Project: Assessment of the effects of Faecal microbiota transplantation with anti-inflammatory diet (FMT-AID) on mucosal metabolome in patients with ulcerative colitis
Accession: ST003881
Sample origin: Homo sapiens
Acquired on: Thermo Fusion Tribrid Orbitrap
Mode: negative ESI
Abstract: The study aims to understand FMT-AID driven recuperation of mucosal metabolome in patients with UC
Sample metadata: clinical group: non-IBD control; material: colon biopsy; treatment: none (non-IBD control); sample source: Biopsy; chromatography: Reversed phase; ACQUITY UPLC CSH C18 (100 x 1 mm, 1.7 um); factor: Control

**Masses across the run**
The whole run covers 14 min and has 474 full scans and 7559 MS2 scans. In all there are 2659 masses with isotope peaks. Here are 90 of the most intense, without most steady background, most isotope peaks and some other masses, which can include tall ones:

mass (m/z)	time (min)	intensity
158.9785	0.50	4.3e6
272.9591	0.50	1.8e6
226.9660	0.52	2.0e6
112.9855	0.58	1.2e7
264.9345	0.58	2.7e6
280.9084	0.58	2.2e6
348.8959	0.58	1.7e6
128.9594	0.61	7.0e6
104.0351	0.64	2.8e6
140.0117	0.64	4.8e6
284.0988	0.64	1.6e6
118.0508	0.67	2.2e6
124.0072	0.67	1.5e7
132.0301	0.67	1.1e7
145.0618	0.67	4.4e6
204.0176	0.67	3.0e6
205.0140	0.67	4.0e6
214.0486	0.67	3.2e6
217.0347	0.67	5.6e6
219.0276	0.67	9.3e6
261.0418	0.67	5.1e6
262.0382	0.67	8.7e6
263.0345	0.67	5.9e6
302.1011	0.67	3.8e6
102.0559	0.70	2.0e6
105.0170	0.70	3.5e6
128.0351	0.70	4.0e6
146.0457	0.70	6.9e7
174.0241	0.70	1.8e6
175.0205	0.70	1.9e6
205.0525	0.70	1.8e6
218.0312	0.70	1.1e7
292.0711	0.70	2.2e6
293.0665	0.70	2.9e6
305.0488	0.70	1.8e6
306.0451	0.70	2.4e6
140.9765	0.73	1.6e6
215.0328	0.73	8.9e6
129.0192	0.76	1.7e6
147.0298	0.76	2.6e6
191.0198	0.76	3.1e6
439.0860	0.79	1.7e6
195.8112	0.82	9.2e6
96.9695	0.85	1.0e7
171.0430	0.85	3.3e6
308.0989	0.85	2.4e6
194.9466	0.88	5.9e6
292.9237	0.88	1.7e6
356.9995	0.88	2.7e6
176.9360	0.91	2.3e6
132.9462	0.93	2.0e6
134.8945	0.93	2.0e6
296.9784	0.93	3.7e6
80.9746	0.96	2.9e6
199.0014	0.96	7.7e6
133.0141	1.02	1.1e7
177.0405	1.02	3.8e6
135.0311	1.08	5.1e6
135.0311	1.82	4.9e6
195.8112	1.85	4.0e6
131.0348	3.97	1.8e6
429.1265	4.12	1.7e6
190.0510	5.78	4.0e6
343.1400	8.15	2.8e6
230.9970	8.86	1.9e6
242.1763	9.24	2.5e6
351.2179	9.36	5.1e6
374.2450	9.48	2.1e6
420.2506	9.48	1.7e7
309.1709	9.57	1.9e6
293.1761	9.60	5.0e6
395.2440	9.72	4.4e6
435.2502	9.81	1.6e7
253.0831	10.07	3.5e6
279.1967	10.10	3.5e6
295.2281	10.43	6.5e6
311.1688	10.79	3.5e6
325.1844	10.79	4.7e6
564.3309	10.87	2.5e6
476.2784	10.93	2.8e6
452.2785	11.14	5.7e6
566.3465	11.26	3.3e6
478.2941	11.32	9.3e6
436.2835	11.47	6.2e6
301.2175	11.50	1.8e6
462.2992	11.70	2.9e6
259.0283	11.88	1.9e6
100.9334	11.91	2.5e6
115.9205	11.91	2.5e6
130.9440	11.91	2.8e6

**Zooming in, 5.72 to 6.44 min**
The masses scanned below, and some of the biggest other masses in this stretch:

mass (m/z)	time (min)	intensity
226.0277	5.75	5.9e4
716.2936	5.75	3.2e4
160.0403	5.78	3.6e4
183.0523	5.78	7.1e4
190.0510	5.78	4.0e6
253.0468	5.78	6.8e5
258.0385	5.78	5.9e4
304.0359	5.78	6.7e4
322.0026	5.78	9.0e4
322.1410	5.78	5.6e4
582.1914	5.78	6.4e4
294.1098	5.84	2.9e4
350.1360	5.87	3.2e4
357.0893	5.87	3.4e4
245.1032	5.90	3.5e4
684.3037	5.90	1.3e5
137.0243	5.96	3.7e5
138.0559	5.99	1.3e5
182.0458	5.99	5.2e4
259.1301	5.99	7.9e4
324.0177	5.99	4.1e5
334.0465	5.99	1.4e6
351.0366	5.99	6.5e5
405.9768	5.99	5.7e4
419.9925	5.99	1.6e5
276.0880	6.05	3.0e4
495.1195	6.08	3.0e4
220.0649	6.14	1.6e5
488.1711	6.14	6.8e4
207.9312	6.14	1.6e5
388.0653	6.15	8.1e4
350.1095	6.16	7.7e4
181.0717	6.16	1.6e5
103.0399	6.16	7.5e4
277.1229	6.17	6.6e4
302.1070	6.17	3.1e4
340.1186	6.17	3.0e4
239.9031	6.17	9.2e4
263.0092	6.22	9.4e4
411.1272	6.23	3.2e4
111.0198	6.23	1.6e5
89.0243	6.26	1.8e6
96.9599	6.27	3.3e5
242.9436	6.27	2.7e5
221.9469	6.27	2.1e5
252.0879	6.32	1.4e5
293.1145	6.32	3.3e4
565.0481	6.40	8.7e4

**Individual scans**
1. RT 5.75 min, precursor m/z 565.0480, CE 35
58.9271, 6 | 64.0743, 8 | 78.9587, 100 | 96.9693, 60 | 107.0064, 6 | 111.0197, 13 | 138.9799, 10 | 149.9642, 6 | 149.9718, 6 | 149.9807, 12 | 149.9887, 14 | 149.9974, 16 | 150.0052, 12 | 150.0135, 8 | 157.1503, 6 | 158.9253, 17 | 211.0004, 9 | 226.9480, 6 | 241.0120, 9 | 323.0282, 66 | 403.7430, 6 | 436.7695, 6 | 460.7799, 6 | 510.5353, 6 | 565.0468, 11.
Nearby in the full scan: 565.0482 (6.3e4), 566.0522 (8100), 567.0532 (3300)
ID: [M-H]- of C15H24N2O17P2. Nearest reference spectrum Uridine diphosphate glucose, O=c1nc(O)ccn1C1OC(COP(=O)(O)OP(=O)(O)OC2OC(CO)C(O)C(O)C2O)C(O)C1O; the fit is partial, so an isomer is as likely. (Nucleosides, nucleotides, and analogues / Pyrimidine nucleotides).
Peak formulas, by exact mass:
78.9587 O3P-
96.9693 H2O4P-
111.0197 C4H3N2O2-
138.9799 C2H4O5P-
211.0004 C5H8O7P-
241.0120 C6H10O8P-
323.0282 C9H12N2O9P-
565.0468 C15H23N2O17P2- (precursor)

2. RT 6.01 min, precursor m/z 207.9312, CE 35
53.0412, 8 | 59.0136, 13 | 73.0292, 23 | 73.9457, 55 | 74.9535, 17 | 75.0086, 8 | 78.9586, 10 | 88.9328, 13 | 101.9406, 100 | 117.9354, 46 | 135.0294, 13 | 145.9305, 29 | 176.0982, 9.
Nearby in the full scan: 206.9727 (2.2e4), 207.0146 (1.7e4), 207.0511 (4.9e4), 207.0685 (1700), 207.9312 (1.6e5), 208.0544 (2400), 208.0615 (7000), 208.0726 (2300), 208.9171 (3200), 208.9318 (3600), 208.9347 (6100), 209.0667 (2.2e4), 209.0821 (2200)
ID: Reads as inorganic or metal-containing ion.

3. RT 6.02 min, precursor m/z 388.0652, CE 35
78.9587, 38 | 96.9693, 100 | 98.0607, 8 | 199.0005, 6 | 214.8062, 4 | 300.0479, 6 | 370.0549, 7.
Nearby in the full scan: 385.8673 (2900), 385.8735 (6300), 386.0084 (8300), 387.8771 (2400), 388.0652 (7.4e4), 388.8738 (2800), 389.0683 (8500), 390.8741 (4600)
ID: The ion is C11H19NO12P-. Likely class: Organooxygen compounds.
Peak formulas, by exact mass:
78.9587 O3P-
96.9693 H2O4P-
98.0607 C5H8NO-
199.0005 C4H8O7P-
300.0479 C8H15NO9P- loss of C3H4O3

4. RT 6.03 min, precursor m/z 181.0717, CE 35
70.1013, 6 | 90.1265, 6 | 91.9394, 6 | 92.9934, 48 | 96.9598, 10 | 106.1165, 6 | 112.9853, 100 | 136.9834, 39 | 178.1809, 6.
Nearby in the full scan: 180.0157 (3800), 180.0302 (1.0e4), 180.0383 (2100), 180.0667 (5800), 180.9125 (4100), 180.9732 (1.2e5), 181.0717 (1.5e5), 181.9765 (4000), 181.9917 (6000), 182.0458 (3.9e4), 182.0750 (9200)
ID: Best ion formula, uncertain: C6H13O6-. Much of the strong signal is not assigned to this ion.

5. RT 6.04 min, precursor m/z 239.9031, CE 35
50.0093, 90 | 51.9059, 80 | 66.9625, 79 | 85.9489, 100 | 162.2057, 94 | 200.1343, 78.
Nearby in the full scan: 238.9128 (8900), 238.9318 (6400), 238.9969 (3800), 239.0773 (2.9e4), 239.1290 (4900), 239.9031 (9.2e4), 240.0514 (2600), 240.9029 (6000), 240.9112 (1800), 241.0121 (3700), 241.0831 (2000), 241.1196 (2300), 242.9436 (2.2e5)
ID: Likely iron adduct ion: FeC3H4O7S-. A better scan would help confirm this.

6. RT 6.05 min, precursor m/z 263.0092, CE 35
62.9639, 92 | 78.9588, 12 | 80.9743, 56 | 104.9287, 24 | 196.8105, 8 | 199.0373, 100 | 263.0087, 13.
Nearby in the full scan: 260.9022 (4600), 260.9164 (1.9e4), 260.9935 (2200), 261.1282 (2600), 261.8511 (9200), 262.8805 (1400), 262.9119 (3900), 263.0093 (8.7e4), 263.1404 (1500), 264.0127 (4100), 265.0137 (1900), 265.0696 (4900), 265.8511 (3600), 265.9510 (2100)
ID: Best ion formula, uncertain: C5H13O8P2-.
Peak formulas, by exact mass:
78.9588 O3P-
80.9743 H2O3P-
263.0087 C5H13O8P2- (precursor)

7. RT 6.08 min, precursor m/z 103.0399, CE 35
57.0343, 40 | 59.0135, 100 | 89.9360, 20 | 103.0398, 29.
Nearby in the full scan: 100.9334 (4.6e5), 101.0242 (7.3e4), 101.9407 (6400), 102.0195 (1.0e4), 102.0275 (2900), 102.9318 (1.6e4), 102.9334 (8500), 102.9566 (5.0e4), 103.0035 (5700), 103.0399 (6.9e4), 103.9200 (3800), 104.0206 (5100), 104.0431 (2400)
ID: The ion is C4H7O3-.
Peak formulas, by exact mass:
57.0343 C3H5O- loss of CH2O2
59.0135 C2H3O2- loss of C2H4O
103.0398 C4H7O3- (precursor)

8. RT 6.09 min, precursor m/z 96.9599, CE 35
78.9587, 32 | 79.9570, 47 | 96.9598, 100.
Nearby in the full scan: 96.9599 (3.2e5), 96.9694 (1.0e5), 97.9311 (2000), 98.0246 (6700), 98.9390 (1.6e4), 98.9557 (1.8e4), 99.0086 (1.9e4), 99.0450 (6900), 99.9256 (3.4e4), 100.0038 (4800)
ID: The ion is HO4S-. Possibly formed in the source.

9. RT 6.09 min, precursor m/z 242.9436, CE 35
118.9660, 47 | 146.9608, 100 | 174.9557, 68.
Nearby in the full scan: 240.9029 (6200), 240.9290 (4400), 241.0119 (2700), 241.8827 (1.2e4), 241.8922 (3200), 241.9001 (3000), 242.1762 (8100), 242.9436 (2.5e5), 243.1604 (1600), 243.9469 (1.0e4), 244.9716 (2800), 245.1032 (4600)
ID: Reads as inorganic or metal-containing ion. A better scan would help confirm this.

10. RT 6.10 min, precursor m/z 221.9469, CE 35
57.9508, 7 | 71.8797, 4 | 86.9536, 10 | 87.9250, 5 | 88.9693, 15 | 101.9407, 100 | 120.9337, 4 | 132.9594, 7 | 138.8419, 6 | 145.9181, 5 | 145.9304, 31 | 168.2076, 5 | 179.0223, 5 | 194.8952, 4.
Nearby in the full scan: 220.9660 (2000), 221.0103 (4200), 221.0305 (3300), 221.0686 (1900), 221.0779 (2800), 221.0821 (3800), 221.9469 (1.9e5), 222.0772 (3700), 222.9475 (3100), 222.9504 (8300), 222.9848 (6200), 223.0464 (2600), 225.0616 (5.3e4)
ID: Reads as inorganic or metal-containing ion.

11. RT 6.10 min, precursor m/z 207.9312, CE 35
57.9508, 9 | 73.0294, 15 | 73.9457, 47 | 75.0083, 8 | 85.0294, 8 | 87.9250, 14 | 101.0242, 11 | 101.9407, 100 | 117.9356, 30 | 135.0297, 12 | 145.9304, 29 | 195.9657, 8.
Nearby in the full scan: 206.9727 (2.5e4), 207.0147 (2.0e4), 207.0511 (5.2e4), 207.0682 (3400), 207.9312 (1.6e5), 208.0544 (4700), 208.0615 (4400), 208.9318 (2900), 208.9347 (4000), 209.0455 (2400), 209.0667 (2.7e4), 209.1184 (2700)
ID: Reads as inorganic or metal-containing ion.

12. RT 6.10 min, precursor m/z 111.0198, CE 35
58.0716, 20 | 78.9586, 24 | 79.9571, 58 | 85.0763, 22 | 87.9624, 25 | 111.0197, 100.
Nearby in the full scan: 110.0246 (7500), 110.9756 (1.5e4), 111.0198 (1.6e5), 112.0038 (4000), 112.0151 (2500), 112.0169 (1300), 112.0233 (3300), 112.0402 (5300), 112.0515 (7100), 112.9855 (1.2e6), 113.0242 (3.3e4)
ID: Reads as inorganic or metal-containing ion.

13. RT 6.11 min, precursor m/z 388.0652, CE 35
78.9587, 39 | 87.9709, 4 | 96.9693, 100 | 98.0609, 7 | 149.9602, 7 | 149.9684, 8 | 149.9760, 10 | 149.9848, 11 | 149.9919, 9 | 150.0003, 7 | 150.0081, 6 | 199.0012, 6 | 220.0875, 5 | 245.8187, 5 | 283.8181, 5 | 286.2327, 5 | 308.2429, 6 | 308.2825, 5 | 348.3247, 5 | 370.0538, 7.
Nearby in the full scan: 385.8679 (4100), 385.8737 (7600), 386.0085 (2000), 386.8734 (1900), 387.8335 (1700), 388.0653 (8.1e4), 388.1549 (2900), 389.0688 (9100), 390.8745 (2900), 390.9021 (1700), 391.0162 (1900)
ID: The ion is C11H19NO12P-. Likely class: Organooxygen compounds.
Peak formulas, by exact mass:
78.9587 O3P-
96.9693 H2O4P-
98.0609 C5H8NO-
149.9602 C2HNO5P-
149.9684 C2NO7-
199.0012 C4H8O7P-
370.0538 C11H17NO11P- loss of H2O

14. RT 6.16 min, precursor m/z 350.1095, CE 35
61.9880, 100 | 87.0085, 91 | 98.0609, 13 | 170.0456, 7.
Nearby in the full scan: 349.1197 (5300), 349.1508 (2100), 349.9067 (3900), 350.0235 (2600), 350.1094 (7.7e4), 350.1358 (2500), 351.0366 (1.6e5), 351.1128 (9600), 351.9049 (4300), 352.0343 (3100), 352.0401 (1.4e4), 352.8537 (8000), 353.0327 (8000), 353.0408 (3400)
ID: Best ion formula, uncertain: C13H20NO10-.
Peak formulas, by exact mass:
87.0085 C3H3O3-
98.0609 C5H8NO-
170.0456 C7H8NO4-

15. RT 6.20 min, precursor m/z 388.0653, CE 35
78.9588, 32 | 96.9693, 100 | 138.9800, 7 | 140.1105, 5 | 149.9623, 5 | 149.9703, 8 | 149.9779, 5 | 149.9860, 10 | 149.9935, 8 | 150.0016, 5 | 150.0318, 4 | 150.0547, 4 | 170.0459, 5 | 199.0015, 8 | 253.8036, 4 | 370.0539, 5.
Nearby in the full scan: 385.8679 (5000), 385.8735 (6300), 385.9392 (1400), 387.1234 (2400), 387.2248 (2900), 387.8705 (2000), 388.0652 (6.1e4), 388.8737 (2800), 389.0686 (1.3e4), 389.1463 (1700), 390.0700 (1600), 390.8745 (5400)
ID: The ion is C11H19NO12P-. Likely class: Organooxygen compounds.
Peak formulas, by exact mass:
78.9588 O3P-
96.9693 H2O4P-
138.9800 C2H4O5P-
150.0318 C4H9NO3P-
170.0459 C7H8NO4-
199.0015 C4H8O7P-
370.0539 C11H17NO11P- loss of H2O

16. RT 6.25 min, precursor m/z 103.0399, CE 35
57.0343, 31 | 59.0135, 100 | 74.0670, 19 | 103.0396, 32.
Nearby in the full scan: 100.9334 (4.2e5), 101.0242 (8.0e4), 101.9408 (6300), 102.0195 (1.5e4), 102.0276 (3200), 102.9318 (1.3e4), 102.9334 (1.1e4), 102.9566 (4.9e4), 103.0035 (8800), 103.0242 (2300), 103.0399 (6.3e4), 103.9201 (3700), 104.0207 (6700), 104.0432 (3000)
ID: The ion is C4H7O3-.
Peak formulas, by exact mass:
57.0343 C3H5O- loss of CH2O2
59.0135 C2H3O2- loss of C2H4O
103.0396 C4H7O3- (precursor)

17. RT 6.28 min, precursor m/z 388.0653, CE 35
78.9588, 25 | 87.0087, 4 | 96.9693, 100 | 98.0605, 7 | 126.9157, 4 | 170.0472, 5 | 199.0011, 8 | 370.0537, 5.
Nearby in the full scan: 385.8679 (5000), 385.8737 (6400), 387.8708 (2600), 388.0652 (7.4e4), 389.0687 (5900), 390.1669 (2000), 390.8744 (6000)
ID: The ion is C11H19NO12P-. Likely class: Organooxygen compounds.
Peak formulas, by exact mass:
78.9588 O3P-
87.0087 C3H3O3-
96.9693 H2O4P-
98.0605 C5H8NO-
199.0011 C4H8O7P-
370.0537 C11H17NO11P- loss of H2O

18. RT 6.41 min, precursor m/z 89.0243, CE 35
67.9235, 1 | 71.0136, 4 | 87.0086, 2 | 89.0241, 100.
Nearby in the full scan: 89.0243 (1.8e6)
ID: The ion is C3H5O3-.
Peak formulas, by exact mass:
71.0136 C3H3O2- loss of H2O
89.0241 C3H5O3- (precursor)
Chance of each structure for C3H6O3 [M-H]-:
29% Dihydroxyacetone, O=C(CO)CO
4% 1,1-dihydroxypropan-2-one, CC(=O)C(O)O
4% Lactic acid, CC(O)C(=O)O
63% none of these

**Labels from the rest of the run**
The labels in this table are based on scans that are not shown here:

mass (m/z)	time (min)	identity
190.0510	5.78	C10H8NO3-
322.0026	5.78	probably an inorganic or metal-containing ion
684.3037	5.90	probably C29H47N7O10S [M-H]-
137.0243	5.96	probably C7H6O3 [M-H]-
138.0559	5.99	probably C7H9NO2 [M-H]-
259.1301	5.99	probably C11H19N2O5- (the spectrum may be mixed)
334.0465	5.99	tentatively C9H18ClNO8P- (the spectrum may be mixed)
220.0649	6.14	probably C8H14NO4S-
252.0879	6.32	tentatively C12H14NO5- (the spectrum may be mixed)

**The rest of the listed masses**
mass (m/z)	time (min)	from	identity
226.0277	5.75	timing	probably [M+Cl]- of the molecule that gives 190.0510 (C10H9NO3)
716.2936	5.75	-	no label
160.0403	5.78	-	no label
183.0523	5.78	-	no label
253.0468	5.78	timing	probably [M+NO3]- of the molecule that gives 190.0510 (C10H9NO3)
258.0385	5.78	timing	probably [M-H+HCOONa]- of the molecule that gives 190.0510 (C10H9NO3)
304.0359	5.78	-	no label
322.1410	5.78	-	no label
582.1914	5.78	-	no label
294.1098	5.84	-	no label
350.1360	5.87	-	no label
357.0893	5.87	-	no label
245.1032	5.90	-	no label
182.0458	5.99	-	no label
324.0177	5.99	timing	probably [M+Cl]- of the molecule that gives 334.0465 (tentatively C8H17ClNO6P)
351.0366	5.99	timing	probably [M+NO3]- of the molecule that gives 334.0465 (tentatively C8H17ClNO6P)
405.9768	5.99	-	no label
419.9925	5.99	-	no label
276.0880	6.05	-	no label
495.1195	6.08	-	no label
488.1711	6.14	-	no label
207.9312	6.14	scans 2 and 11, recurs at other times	probably an inorganic or metal-containing ion (perhaps background, or a peak's tail)
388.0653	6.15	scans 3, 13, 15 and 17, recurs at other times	C11H19NO12P- (perhaps background, or a peak's tail)
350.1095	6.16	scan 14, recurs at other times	tentatively C13H20NO10- (perhaps background, or a peak's tail)
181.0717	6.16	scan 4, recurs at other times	tentatively C6H13O6- (the spectrum may be mixed) (perhaps background, or a peak's tail)
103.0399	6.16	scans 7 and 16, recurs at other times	C4H7O3- (perhaps background, or a peak's tail)
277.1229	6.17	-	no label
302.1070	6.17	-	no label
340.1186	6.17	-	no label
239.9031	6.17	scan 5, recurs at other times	probably an iron adduct ion (perhaps background, or a peak's tail)
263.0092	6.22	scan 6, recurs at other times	tentatively C5H13O8P2- (perhaps background, or a peak's tail)
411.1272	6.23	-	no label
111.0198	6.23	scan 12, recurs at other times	probably an inorganic or metal-containing ion (perhaps background, or a peak's tail)
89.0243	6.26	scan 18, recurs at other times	C3H5O3- (perhaps background, or a peak's tail)
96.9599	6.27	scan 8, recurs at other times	probably HO4S- (perhaps background, or a peak's tail)
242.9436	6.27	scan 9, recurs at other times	probably an inorganic or metal-containing ion (perhaps background, or a peak's tail)
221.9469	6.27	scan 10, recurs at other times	probably an inorganic or metal-containing ion (perhaps background, or a peak's tail)
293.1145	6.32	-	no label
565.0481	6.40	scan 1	tentatively Uridine diphosphate glucose or an isomer, C15H24N2O17P2 [M-H]-

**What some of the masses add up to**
- At 5.78 min, 4 masses probably come from one molecule, C10H9NO3: 190.0510 [M-H]-, 226.0277 [M+Cl]-, 253.0468 [M+NO3]- and 258.0385 [M-H+HCOONa]-.
- At 5.99 min, 3 masses probably come from one molecule, C8H17ClNO6P: 334.0465 [M+HCOO]-, 324.0177 [M+Cl]- and 351.0366 [M+NO3]-.